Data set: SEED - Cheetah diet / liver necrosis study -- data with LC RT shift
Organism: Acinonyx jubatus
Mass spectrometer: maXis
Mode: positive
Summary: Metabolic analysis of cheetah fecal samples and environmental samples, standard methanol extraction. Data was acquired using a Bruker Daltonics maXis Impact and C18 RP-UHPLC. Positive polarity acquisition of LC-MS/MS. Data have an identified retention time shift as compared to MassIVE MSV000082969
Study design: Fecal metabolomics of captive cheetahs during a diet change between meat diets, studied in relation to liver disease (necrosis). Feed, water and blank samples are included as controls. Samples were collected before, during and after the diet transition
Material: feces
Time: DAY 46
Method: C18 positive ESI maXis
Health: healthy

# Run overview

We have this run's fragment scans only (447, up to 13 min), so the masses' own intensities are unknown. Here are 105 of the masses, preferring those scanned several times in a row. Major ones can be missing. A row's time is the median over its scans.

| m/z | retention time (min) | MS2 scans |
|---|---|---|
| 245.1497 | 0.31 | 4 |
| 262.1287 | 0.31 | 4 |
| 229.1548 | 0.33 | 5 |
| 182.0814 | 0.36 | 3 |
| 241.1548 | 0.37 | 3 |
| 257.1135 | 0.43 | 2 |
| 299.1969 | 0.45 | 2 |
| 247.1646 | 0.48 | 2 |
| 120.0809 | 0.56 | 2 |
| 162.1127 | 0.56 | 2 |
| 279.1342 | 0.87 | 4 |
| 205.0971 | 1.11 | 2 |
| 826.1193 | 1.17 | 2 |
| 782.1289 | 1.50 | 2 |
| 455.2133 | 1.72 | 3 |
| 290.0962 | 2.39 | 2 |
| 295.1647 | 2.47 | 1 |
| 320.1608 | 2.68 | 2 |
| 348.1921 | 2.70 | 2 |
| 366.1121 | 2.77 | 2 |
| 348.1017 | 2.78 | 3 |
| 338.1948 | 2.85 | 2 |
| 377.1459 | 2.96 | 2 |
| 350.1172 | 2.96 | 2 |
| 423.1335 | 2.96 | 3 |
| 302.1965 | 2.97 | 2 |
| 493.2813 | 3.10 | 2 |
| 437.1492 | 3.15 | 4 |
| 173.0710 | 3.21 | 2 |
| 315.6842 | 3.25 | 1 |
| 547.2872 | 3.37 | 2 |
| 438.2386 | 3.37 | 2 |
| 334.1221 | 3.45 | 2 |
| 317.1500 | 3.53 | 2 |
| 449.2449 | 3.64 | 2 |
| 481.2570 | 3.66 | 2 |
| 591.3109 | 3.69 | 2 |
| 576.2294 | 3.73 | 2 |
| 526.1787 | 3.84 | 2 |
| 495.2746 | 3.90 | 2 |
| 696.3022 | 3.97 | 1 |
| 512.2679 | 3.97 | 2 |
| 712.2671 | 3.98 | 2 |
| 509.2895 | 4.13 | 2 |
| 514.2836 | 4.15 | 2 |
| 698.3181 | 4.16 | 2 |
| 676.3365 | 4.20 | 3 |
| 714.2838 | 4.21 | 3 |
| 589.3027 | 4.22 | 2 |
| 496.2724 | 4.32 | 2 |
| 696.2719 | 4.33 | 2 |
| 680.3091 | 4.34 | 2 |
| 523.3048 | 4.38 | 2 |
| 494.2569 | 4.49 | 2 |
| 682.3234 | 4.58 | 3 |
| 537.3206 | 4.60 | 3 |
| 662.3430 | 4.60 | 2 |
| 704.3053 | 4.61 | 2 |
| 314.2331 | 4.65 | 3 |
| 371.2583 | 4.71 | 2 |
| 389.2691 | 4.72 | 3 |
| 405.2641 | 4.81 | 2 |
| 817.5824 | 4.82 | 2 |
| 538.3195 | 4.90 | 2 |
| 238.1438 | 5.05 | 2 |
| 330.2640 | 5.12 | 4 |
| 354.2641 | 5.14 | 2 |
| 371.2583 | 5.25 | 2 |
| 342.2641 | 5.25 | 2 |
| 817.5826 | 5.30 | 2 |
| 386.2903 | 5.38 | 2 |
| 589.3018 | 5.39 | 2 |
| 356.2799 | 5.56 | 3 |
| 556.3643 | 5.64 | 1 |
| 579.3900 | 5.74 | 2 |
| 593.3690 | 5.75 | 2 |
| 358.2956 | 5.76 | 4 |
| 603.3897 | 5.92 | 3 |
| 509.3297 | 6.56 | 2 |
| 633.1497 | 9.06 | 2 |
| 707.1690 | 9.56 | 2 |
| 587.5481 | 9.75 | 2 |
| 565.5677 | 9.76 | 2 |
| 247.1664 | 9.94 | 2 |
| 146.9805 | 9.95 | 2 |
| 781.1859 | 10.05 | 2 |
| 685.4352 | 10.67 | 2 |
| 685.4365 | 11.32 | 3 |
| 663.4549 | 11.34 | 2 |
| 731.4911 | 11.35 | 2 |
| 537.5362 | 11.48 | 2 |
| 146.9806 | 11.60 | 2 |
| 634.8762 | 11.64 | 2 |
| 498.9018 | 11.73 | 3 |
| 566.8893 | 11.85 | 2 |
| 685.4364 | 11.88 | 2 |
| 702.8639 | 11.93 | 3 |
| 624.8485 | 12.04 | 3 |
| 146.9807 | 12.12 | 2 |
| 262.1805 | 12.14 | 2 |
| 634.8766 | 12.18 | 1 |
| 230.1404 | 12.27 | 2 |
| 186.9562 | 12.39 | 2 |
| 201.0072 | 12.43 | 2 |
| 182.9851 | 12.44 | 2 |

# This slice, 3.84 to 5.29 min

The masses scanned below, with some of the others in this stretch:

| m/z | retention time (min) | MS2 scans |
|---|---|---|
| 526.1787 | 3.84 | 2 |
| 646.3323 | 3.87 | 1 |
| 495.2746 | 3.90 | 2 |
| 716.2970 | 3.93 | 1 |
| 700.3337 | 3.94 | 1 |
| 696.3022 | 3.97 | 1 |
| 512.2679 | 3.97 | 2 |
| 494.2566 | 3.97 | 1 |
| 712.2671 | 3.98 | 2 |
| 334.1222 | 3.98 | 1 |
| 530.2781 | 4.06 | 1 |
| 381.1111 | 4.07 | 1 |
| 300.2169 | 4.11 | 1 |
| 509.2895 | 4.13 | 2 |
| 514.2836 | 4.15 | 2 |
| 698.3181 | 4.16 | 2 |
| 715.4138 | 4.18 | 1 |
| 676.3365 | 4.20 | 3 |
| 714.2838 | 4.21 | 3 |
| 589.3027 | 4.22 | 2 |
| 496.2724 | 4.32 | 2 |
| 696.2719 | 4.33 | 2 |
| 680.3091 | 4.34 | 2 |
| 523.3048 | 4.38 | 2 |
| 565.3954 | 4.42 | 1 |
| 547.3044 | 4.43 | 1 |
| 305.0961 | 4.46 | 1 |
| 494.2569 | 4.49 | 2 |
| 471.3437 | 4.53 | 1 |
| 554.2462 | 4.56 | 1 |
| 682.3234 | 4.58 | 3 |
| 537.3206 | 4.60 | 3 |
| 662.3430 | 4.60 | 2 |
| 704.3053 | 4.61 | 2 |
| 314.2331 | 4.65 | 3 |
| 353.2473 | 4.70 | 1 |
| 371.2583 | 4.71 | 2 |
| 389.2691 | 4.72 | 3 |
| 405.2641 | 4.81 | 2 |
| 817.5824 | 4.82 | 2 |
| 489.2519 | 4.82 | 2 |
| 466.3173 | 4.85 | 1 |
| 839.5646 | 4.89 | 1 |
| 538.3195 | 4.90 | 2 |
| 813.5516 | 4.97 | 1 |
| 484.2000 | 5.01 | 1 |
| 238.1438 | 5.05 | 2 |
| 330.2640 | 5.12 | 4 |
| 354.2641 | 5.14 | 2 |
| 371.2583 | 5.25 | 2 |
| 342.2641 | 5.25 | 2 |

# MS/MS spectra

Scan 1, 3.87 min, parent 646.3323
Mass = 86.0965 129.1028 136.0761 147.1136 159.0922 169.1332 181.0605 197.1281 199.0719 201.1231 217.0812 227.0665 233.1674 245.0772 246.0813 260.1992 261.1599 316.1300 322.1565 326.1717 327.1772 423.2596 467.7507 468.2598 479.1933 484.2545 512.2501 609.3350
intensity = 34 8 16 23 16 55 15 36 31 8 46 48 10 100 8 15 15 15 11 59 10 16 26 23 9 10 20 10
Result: By mass alone: 159.0922 C10H11N2+, 136.0761 C8H10NO+, 129.1028 C6H13N2O+, 86.0965 C5H12N+. Possible markers: 159.0922 (tryptophan immonium), 136.0761 (tyrosine immonium), 86.0965 (leucine or isoleucine immonium). No formula scored well. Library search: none.

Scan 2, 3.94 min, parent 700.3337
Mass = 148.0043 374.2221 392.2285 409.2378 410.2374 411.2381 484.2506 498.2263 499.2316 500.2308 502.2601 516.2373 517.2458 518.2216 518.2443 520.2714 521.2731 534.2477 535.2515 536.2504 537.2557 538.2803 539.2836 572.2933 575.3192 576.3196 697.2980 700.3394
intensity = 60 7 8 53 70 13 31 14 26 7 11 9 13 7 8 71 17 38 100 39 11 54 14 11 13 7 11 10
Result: [M+Na]+ of C32H55NO12S; a weak lead is CC(CCC(=O)NCCS(=O)(=O)O)C1CCC2C3C(O)CC4CC(OC5OC(CO)C(O)C(O)C5O)CCC4(C)C3CC(O)C12C or something close to it. Confidence 0.52. Likely class: Steroids and steroid derivatives. Another ion of the same compound would help confirm this.
Peak assignments: 148.0043 = C2H7NNaO3S+; 392.2285 = C18H34NO8+; 409.2378 = C21H38NaO4S+; 484.2506 = C22H39NNaO9+; 498.2263 = C23H39NaO8S+•; 502.2601 = C26H41NNaO5S+; 518.2443 = C24H40NO9S+; 520.2714 = C26H43NNaO6S+; 536.2504 = C22H43NNaO10S+; 538.2803 = C26H45NNaO7S+; 575.3192 = C30H48NaO9+; 700.3394 = C32H55NNaO12S+ (precursor)

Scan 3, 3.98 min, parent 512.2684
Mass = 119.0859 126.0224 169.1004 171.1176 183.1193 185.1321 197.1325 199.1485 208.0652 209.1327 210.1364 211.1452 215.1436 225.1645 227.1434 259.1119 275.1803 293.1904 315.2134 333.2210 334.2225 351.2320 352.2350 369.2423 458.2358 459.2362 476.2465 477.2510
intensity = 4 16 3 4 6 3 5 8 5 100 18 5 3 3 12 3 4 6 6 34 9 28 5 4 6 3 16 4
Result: Ion C26H42NO7S+, likely [M+H]+ of C26H41NO7S; structure open. Confidence 0.77. Likely class: Steroids and steroid derivatives.
Structure candidates for C26H41NO7S [M+H]+, most likely first: CC(CCC(=O)NCCS(=O)(=O)O)C1CCC2C3C(O)CC4=CC(=O)CCC4(C)C3CC(O)C12C (in silico), p=0.11; something else, p=0.89
Peak assignments: 119.0859 = C9H11+; 126.0224 = C2H8NO3S+; 171.1176 = C13H15+; 197.1325 = C15H17+; 199.1485 = C15H19+; 209.1327 = C16H17+; 227.1434 = C16H19O+; 275.1803 = C21H23+; 315.2134 = C21H31S+; 333.2210 = C24H29O+; 351.2320 = C24H31O2+; 458.2358 = C26H36NO4S+ (3 H2O lost); 476.2465 = C26H38NO5S+ (2 H2O lost)

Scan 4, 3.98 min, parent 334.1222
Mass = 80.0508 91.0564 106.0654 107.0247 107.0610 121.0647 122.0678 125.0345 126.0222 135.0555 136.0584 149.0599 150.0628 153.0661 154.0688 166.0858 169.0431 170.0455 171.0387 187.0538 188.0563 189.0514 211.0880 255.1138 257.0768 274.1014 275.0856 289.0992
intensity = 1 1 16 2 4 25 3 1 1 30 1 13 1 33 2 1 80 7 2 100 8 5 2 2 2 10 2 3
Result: Best ion formula, uncertain: C16H20N3O3S+. Confidence 0.54.
Peak assignments: 106.0654 = C7H8N+; 121.0647 = C8H9O+; 135.0555 = C7H7N2O+; 149.0599 = C9H9O2+; 153.0661 = C7H9N2O2+; 169.0431 = C7H9N2OS+; 274.1014 = C14H16N3OS+ (C2H4O2 lost)

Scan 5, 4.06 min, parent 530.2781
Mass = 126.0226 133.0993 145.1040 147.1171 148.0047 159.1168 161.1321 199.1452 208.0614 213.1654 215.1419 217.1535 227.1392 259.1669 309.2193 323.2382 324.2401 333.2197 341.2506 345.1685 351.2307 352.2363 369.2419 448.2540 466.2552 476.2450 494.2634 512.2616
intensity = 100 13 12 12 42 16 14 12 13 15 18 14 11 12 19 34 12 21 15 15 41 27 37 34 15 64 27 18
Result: Composition C26H44NO8S+; not identified further. Confidence 0.99. Likely class: Steroids and steroid derivatives.
Peak assignments: 126.0226 = C2H8NO3S+; 145.1040 = C8H17S+; 147.1171 = C11H15+; 159.1168 = C12H15+; 161.1321 = C12H17+; 208.0614 = C10H10NO4+; 323.2382 = C23H31O+; 341.2506 = C20H37O2S+; 369.2419 = C24H33O3+; 448.2540 = C25H38NO4S+; 466.2552 = C25H38O8+•

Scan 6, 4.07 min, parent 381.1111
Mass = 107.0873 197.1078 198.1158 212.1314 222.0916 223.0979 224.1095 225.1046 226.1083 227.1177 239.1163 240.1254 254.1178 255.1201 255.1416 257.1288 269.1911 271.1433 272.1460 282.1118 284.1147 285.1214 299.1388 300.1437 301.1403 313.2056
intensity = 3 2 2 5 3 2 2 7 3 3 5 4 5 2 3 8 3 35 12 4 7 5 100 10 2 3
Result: Candidate ion formulas, none certain: C17H21N2O6S+, score 0.33. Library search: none.

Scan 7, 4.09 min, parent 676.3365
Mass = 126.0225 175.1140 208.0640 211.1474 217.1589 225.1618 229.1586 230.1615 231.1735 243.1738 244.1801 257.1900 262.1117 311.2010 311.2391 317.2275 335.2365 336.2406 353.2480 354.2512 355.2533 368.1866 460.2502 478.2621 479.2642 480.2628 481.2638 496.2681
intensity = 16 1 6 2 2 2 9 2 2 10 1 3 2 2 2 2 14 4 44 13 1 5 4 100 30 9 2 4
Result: Ion C32H54NO12S+, likely [M+H]+ of C32H53NO12S; structure open. Confidence 0.90. Likely class: Steroids and steroid derivatives.
Structure candidates for C32H53NO12S [M+H]+, most likely first: CC(CCC(=O)NCCS(=O)(=O)O)C1CCC2C3C(O)CC4CC(=O)CCC4(C)C3CC(OC3OC(CO)C(O)C(O)C3O)C12C (in silico), p=0.07; CC(CCC(=O)NCCS(=O)(=O)O)C1CCC2C3C(OC4OC(CO)C(O)C(O)C4O)CC4CC(=O)CCC4(C)C3CC(O)C12C (in silico), p=0.03; something else, p=0.90
Peak assignments: 126.0225 = C2H8NO3S+; 208.0640 = C7H14NO4S+; 229.1586 = C16H21O+; 243.1738 = C17H23O+; 335.2365 = C24H31O+; 353.2480 = C24H33O2+; 368.1866 = C22H26NO4+; 478.2621 = C26H40NO5S+; 480.2628 = C22H42NO8S+; 496.2681 = C29H38NO6+

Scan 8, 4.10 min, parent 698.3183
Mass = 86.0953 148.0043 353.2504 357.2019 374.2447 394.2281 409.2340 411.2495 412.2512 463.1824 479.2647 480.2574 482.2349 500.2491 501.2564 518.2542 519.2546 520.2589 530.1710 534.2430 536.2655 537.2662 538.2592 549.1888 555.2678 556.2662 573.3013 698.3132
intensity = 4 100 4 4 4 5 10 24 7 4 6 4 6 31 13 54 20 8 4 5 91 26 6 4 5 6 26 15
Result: Comes out with scan 7, and the two masses fit one molecule, C32H53NO12S, as [M+H]+ there and [M+Na]+ here. That would make the ion C32H53NNaO12S+.
Peak assignments: 148.0043 = C2H7NNaO3S+; 409.2340 = C24H34NaO4+; 411.2495 = C24H36NaO4+; 463.1824 = C20H31O12+; 482.2349 = C22H37NNaO9+; 518.2542 = C26H41NNaO6S+; 536.2655 = C26H43NNaO7S+; 698.3132 = C32H53NNaO12S+ (precursor)

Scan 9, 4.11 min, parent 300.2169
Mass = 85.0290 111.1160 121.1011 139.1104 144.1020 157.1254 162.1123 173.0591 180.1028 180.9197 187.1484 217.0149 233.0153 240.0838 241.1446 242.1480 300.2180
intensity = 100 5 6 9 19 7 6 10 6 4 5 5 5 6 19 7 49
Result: acylcarnitine; CAR 9:1; C16H29NO4; [M+H]+.
Peak assignments: 85.0290 = C4H5O2+; 111.1160 = C8H15+; 121.1011 = C9H13+; 144.1020 = C7H14NO2+; 162.1123 = C7H16NO3+; 187.1484 = C14H19+; 241.1446 = C13H21O4+ (C3H9N lost); 300.2180 = C16H30NO4+ (precursor)

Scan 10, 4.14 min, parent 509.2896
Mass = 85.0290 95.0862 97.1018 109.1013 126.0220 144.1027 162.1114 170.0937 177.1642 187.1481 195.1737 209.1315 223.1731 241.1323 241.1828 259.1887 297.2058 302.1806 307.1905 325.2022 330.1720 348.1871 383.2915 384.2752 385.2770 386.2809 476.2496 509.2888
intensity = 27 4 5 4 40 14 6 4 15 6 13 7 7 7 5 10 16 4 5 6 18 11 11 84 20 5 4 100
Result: Ion C23H45N2O8S+, likely [M+H]+ of C23H44N2O8S; structure open. Confidence 0.94.
Structure candidates for C23H44N2O8S [M+H]+, most likely first: C[N+](C)(C)CC(CC(=O)[O-])OC(=O)CCCCCCCCCCCCC(=O)NCCS(=O)(=O)O (in silico), p=0.22; something else, p=0.78
Peak assignments: 85.0290 = C4H5O2+; 95.0862 = C7H11+; 97.1018 = C7H13+; 109.1013 = C8H13+; 126.0220 = C2H8NO3S+; 144.1027 = C7H14NO2+; 177.1642 = C13H21+; 187.1481 = C14H19+; 195.1737 = C13H23O+; 209.1315 = C8H21N2O2S+; 297.2058 = C17H29O4+; 325.2022 = C18H29O5+; 383.2915 = C21H39N2O4+; 384.2752 = C21H38NO5+; 509.2888 = C23H45N2O8S+ (precursor)

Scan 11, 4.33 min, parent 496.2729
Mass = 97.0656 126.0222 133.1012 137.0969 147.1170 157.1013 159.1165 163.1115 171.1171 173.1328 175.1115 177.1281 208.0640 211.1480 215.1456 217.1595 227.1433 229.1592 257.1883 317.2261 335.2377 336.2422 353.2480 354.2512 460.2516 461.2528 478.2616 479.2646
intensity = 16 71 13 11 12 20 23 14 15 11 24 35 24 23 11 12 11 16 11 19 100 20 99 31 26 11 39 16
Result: Ion C26H42NO6S+, likely [M+H]+ of C26H41NO6S; structure open. Confidence 0.78. Likely class: Steroids and steroid derivatives.
Structure candidates for C26H41NO6S [M+H]+, most likely first: CC(CCC(=O)NCCS(=O)(=O)O)C1CCC2C3CCC4CC(=O)CCC4(C)C3=CC(O)C12C (in silico), p=0.12; CC(CCC(=O)NCCS(=O)(=O)O)C1CCC2C3CC(O)C4=CC(=O)CCC4(C)C3CCC12C (in silico), p=0.04; something else, p=0.84
Peak assignments: 97.0656 = C6H9O+; 126.0222 = C2H8NO3S+; 133.1012 = C10H13+; 137.0969 = C9H13O+; 147.1170 = C11H15+; 157.1013 = C12H13+; 159.1165 = C12H15+; 163.1115 = C11H15O+; 171.1171 = C13H15+; 173.1328 = C13H17+; 175.1115 = C12H15O+; 177.1281 = C12H17O+; 208.0640 = C7H14NO4S+; 211.1480 = C16H19+; 217.1595 = C15H21O+; 227.1433 = C16H19O+; 229.1592 = C16H21O+; 317.2261 = C24H29+; 335.2377 = C24H31O+; 353.2480 = C24H33O2+; 460.2516 = C26H38NO4S+ (2 H2O lost); 478.2616 = C26H40NO5S+ (H2O lost)

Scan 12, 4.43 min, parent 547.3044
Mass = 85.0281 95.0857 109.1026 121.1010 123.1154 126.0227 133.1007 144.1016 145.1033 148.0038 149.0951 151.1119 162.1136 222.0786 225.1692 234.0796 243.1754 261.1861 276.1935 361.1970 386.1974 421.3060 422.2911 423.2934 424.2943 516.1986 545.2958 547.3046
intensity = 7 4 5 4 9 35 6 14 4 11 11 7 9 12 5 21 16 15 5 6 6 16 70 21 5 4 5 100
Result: By mass alone: 151.1119 C10H15O+, 133.1007 C10H13+, 121.1010 C9H13+, 95.0857 C7H11+, 85.0281 C4H5O2+. No formula scored well. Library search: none.

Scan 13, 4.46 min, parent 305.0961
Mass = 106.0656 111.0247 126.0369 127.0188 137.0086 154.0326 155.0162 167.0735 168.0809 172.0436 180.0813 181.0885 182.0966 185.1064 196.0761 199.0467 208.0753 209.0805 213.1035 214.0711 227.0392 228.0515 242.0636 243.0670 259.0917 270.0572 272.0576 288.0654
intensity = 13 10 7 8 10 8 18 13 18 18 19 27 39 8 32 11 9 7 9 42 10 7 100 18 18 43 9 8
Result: Neutral losses: CH2O2 to 259.0917. By mass alone: 106.0656 C7H8N+. No formula scored well. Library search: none.

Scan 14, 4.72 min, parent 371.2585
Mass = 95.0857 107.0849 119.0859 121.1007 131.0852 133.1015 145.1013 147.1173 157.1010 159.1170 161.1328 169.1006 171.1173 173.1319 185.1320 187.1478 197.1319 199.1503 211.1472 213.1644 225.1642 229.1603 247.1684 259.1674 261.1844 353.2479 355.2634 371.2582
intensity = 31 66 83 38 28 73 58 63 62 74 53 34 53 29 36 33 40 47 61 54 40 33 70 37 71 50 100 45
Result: Composition C24H35O3+; not identified further. Confidence 1.00. Likely class: Steroids and steroid derivatives.
Peak assignments: 95.0857 = C7H11+; 107.0849 = C8H11+; 119.0859 = C9H11+; 121.1007 = C9H13+; 131.0852 = C10H11+; 133.1015 = C10H13+; 145.1013 = C11H13+; 147.1173 = C11H15+; 157.1010 = C12H13+; 159.1170 = C12H15+; 161.1328 = C12H17+; 169.1006 = C13H13+; 171.1173 = C13H15+; 173.1319 = C13H17+; 185.1320 = C14H17+; 187.1478 = C14H19+; 197.1319 = C15H17+; 213.1644 = C16H21+; 225.1642 = C17H21+; 261.1844 = C17H25O2+; 353.2479 = C24H33O2+ (H2O lost); 371.2582 = C24H35O3+ (precursor)

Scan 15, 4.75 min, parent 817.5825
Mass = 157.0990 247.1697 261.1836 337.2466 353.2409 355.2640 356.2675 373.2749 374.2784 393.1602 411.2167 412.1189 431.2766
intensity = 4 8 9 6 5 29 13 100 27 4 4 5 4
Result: Composition C48H81O10+; not identified further. This scan alone may not settle the call. Confidence 0.94.
Peak assignments: 247.1697 = C16H23O2+; 355.2640 = C24H35O2+; 373.2749 = C24H37O3+; 411.2167 = C25H31O5+

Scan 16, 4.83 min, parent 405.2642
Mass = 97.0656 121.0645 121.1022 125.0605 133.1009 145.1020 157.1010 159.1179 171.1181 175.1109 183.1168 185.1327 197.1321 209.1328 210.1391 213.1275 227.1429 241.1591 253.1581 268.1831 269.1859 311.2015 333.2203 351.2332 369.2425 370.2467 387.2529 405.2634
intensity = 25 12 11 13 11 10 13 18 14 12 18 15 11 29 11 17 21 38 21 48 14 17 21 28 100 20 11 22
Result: [M+H]+ of C24H36O5; a weak lead is 7alpha,12alpha-dihydroxy-3-oxochol-4-en-24-oate, CC(CCC(=O)O)C1CCC2C3C(O)CC4=CC(=O)CCC4(C)C3CC(O)C12C or something close to it. Confidence 0.51. Likely class: Steroids and steroid derivatives.
Structure candidates for C24H36O5 [M+H]+, most likely first: 7alpha,12alpha-dihydroxy-3-oxochol-4-en-24-oate, CC(CCC(=O)O)C1CCC2C3C(O)CC4=CC(=O)CCC4(C)C3CC(O)C12C, p=0.36; 3alpha,12alpha-Dihydroxy-6-oxo-5beta-chol-7-en-24-oic Acid, CC(CCC(=O)O)C1CCC2C3=CC(=O)C4CC(O)CCC4(C)C3CC(O)C21C, p=0.12; something else, p=0.52
Peak assignments: 97.0656 = C6H9O+; 121.0645 = C8H9O+; 121.1022 = C9H13+; 125.0605 = C7H9O2+; 133.1009 = C10H13+; 145.1020 = C11H13+; 157.1010 = C12H13+; 159.1179 = C12H15+; 183.1168 = C14H15+; 185.1327 = C14H17+; 197.1321 = C15H17+; 209.1328 = C16H17+; 213.1275 = C15H17O+; 227.1429 = C16H19O+; 241.1591 = C17H21O+; 268.1831 = C19H24O+•; 311.2015 = C21H27O2+; 333.2203 = C24H29O+; 351.2332 = C24H31O2+ (3 H2O lost); 369.2425 = C24H33O3+ (2 H2O lost); 387.2529 = C24H35O4+ (H2O lost); 405.2634 = C24H37O5+ (precursor)

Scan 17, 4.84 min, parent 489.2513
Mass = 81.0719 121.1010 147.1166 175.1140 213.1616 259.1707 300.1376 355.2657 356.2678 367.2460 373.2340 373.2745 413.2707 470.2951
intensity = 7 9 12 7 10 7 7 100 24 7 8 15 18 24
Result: Ion C24H41O8S+, likely [M+H]+ of C24H40O8S; structure open. Confidence 0.89. Likely class: Steroids and steroid derivatives.
Peak assignments: 121.1010 = C9H13+; 147.1166 = C11H15+; 355.2657 = C21H39O2S+

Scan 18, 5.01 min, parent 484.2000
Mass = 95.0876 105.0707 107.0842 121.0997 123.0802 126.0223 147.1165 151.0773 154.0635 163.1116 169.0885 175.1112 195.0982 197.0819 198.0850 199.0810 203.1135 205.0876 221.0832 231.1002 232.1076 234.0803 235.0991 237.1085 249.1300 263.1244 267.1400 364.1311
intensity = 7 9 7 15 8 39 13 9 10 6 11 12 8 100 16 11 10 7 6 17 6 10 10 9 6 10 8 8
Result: By mass alone: 147.1165 C11H15+. No formula scored well. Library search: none.

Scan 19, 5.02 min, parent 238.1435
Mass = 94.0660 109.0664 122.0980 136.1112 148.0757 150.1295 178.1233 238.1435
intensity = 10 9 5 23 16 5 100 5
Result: Ion C13H20NO3+, likely [M+H]+ of C13H19NO3; structure open. Confidence 0.86.
Peak assignments: 94.0660 = C6H8N+; 148.0757 = C9H10NO+ (C4H10O2 lost); 178.1233 = C11H16NO+ (C2H4O2 lost); 238.1435 = C13H20NO3+ (precursor)

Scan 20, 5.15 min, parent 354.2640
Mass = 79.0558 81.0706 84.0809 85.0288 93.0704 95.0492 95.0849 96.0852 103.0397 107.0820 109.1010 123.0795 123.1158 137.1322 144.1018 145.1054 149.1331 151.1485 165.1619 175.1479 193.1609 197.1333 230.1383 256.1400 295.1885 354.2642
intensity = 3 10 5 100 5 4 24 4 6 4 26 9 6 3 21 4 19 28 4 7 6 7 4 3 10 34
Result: Ion C20H36NO4+, likely [M+H]+ of C20H35NO4; structure open. Confidence 0.80. Likely class: Fatty Acyls.
Peak assignments: 81.0706 = C6H9+; 84.0809 = C5H10N+; 85.0288 = C4H5O2+; 93.0704 = C7H9+; 95.0492 = C6H7O+; 95.0849 = C7H11+; 103.0397 = C4H7O3+; 109.1010 = C8H13+; 144.1018 = C7H14NO2+; 149.1331 = C11H17+; 151.1485 = C11H19+; 175.1479 = C13H19+; 354.2642 = C20H36NO4+ (precursor)

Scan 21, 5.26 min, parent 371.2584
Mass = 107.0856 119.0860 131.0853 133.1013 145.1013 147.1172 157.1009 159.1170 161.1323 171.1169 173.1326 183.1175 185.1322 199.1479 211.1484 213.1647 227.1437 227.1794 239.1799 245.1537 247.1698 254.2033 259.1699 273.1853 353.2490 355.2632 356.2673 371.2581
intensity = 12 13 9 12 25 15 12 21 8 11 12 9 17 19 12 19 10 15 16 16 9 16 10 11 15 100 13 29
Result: Composition C24H35O3+; not identified further. Confidence 1.00. Likely class: Steroids and steroid derivatives.
Peak assignments: 107.0856 = C8H11+; 119.0860 = C9H11+; 131.0853 = C10H11+; 133.1013 = C10H13+; 145.1013 = C11H13+; 147.1172 = C11H15+; 157.1009 = C12H13+; 159.1170 = C12H15+; 161.1323 = C12H17+; 171.1169 = C13H15+; 173.1326 = C13H17+; 183.1175 = C14H15+; 185.1322 = C14H17+; 199.1479 = C15H19+; 211.1484 = C16H19+; 213.1647 = C16H21+; 227.1437 = C16H19O+; 227.1794 = C17H23+; 239.1799 = C18H23+; 245.1537 = C16H21O2+; 247.1698 = C16H23O2+; 254.2033 = C19H26+•; 259.1699 = C17H23O2+; 273.1853 = C18H25O2+ (C6H10O lost); 353.2490 = C24H33O2+ (H2O lost); 371.2581 = C24H35O3+ (precursor)

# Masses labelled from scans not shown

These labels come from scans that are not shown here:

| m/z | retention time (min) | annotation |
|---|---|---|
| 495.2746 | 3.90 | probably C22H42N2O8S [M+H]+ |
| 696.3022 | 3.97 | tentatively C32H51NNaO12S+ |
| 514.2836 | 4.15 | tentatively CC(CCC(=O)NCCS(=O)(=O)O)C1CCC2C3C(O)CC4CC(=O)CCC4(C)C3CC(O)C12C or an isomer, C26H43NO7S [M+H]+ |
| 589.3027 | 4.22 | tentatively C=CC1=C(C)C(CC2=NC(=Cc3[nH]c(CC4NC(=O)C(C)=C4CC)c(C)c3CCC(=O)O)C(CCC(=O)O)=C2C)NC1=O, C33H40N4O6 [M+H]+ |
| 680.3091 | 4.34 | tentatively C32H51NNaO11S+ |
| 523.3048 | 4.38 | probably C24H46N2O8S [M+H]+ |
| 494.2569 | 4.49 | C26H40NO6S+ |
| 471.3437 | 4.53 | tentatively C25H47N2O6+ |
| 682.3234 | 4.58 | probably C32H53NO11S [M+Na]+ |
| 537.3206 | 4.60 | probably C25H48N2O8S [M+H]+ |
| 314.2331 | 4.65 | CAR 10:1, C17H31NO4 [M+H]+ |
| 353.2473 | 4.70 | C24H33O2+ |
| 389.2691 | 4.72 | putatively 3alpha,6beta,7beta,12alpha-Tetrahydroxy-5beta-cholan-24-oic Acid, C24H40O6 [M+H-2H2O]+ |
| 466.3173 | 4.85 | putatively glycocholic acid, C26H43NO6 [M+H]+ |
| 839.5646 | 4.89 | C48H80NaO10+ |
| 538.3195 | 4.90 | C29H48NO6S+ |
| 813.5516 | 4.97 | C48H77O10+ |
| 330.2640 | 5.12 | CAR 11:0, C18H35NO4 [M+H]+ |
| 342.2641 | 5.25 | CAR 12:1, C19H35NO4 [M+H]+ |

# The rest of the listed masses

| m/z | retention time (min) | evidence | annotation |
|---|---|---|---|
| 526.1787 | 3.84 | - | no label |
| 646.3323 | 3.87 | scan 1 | no label |
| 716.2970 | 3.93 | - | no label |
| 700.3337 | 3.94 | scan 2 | tentatively CC(CCC(=O)NCCS(=O)(=O)O)C1CCC2C3C(O)CC4CC(OC5OC(CO)C(O)C(O)C5O)CCC4(C)C3CC(O)C12C or an isomer, C32H55NO12S [M+Na]+ |
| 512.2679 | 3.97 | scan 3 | probably C26H41NO7S [M+H]+ |
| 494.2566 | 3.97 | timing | probably [M+H-H2O]+ of the molecule that gives 512.2679 (C26H41NO7S) |
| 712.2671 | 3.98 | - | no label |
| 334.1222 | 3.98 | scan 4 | tentatively C16H20N3O3S+ |
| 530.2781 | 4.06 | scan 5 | C26H44NO8S+ |
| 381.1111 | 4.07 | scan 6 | no label |
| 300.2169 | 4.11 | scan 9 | CAR 9:1, C16H29NO4 [M+H]+ |
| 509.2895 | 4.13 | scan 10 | probably C23H44N2O8S [M+H]+ |
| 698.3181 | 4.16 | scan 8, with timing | probably [M+Na]+ of the molecule that gives 676.3365 (C32H53NO12S) |
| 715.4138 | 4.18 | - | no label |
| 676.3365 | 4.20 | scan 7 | probably C32H53NO12S [M+H]+ |
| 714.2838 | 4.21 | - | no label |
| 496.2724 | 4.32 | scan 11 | probably C26H41NO6S [M+H]+ |
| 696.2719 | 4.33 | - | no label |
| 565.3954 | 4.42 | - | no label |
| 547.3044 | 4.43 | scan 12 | no label |
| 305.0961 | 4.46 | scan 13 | no label |
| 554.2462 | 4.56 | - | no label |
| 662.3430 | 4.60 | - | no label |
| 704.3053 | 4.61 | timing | probably [M+2Na-H]+ of the molecule that gives 682.3234 (C32H53NO11S) |
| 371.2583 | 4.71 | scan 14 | C24H35O3+ |
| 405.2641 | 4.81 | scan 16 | tentatively 7alpha,12alpha-dihydroxy-3-oxochol-4-en-24-oate or an isomer, C24H36O5 [M+H]+ |
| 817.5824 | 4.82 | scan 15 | probably C48H81O10+ |
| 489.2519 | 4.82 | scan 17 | probably C24H40O8S [M+H]+ |
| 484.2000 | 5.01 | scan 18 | no label |
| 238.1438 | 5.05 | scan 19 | probably C13H19NO3 [M+H]+ |
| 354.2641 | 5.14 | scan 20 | probably C20H35NO4 [M+H]+ |
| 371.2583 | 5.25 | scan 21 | C24H35O3+ |

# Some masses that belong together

- At 3.97 min, 2 masses probably come from one molecule, C26H41NO7S: 512.2679 [M+H]+ and 494.2566 [M+H-H2O]+.
- At 4.20 min, 2 masses probably come from one molecule, C32H53NO12S: 676.3365 [M+H]+ and 698.3181 [M+Na]+.
- At 4.58 min, 2 masses probably come from one molecule, C32H53NO11S: 682.3234 [M+Na]+ and 704.3053 [M+2Na-H]+.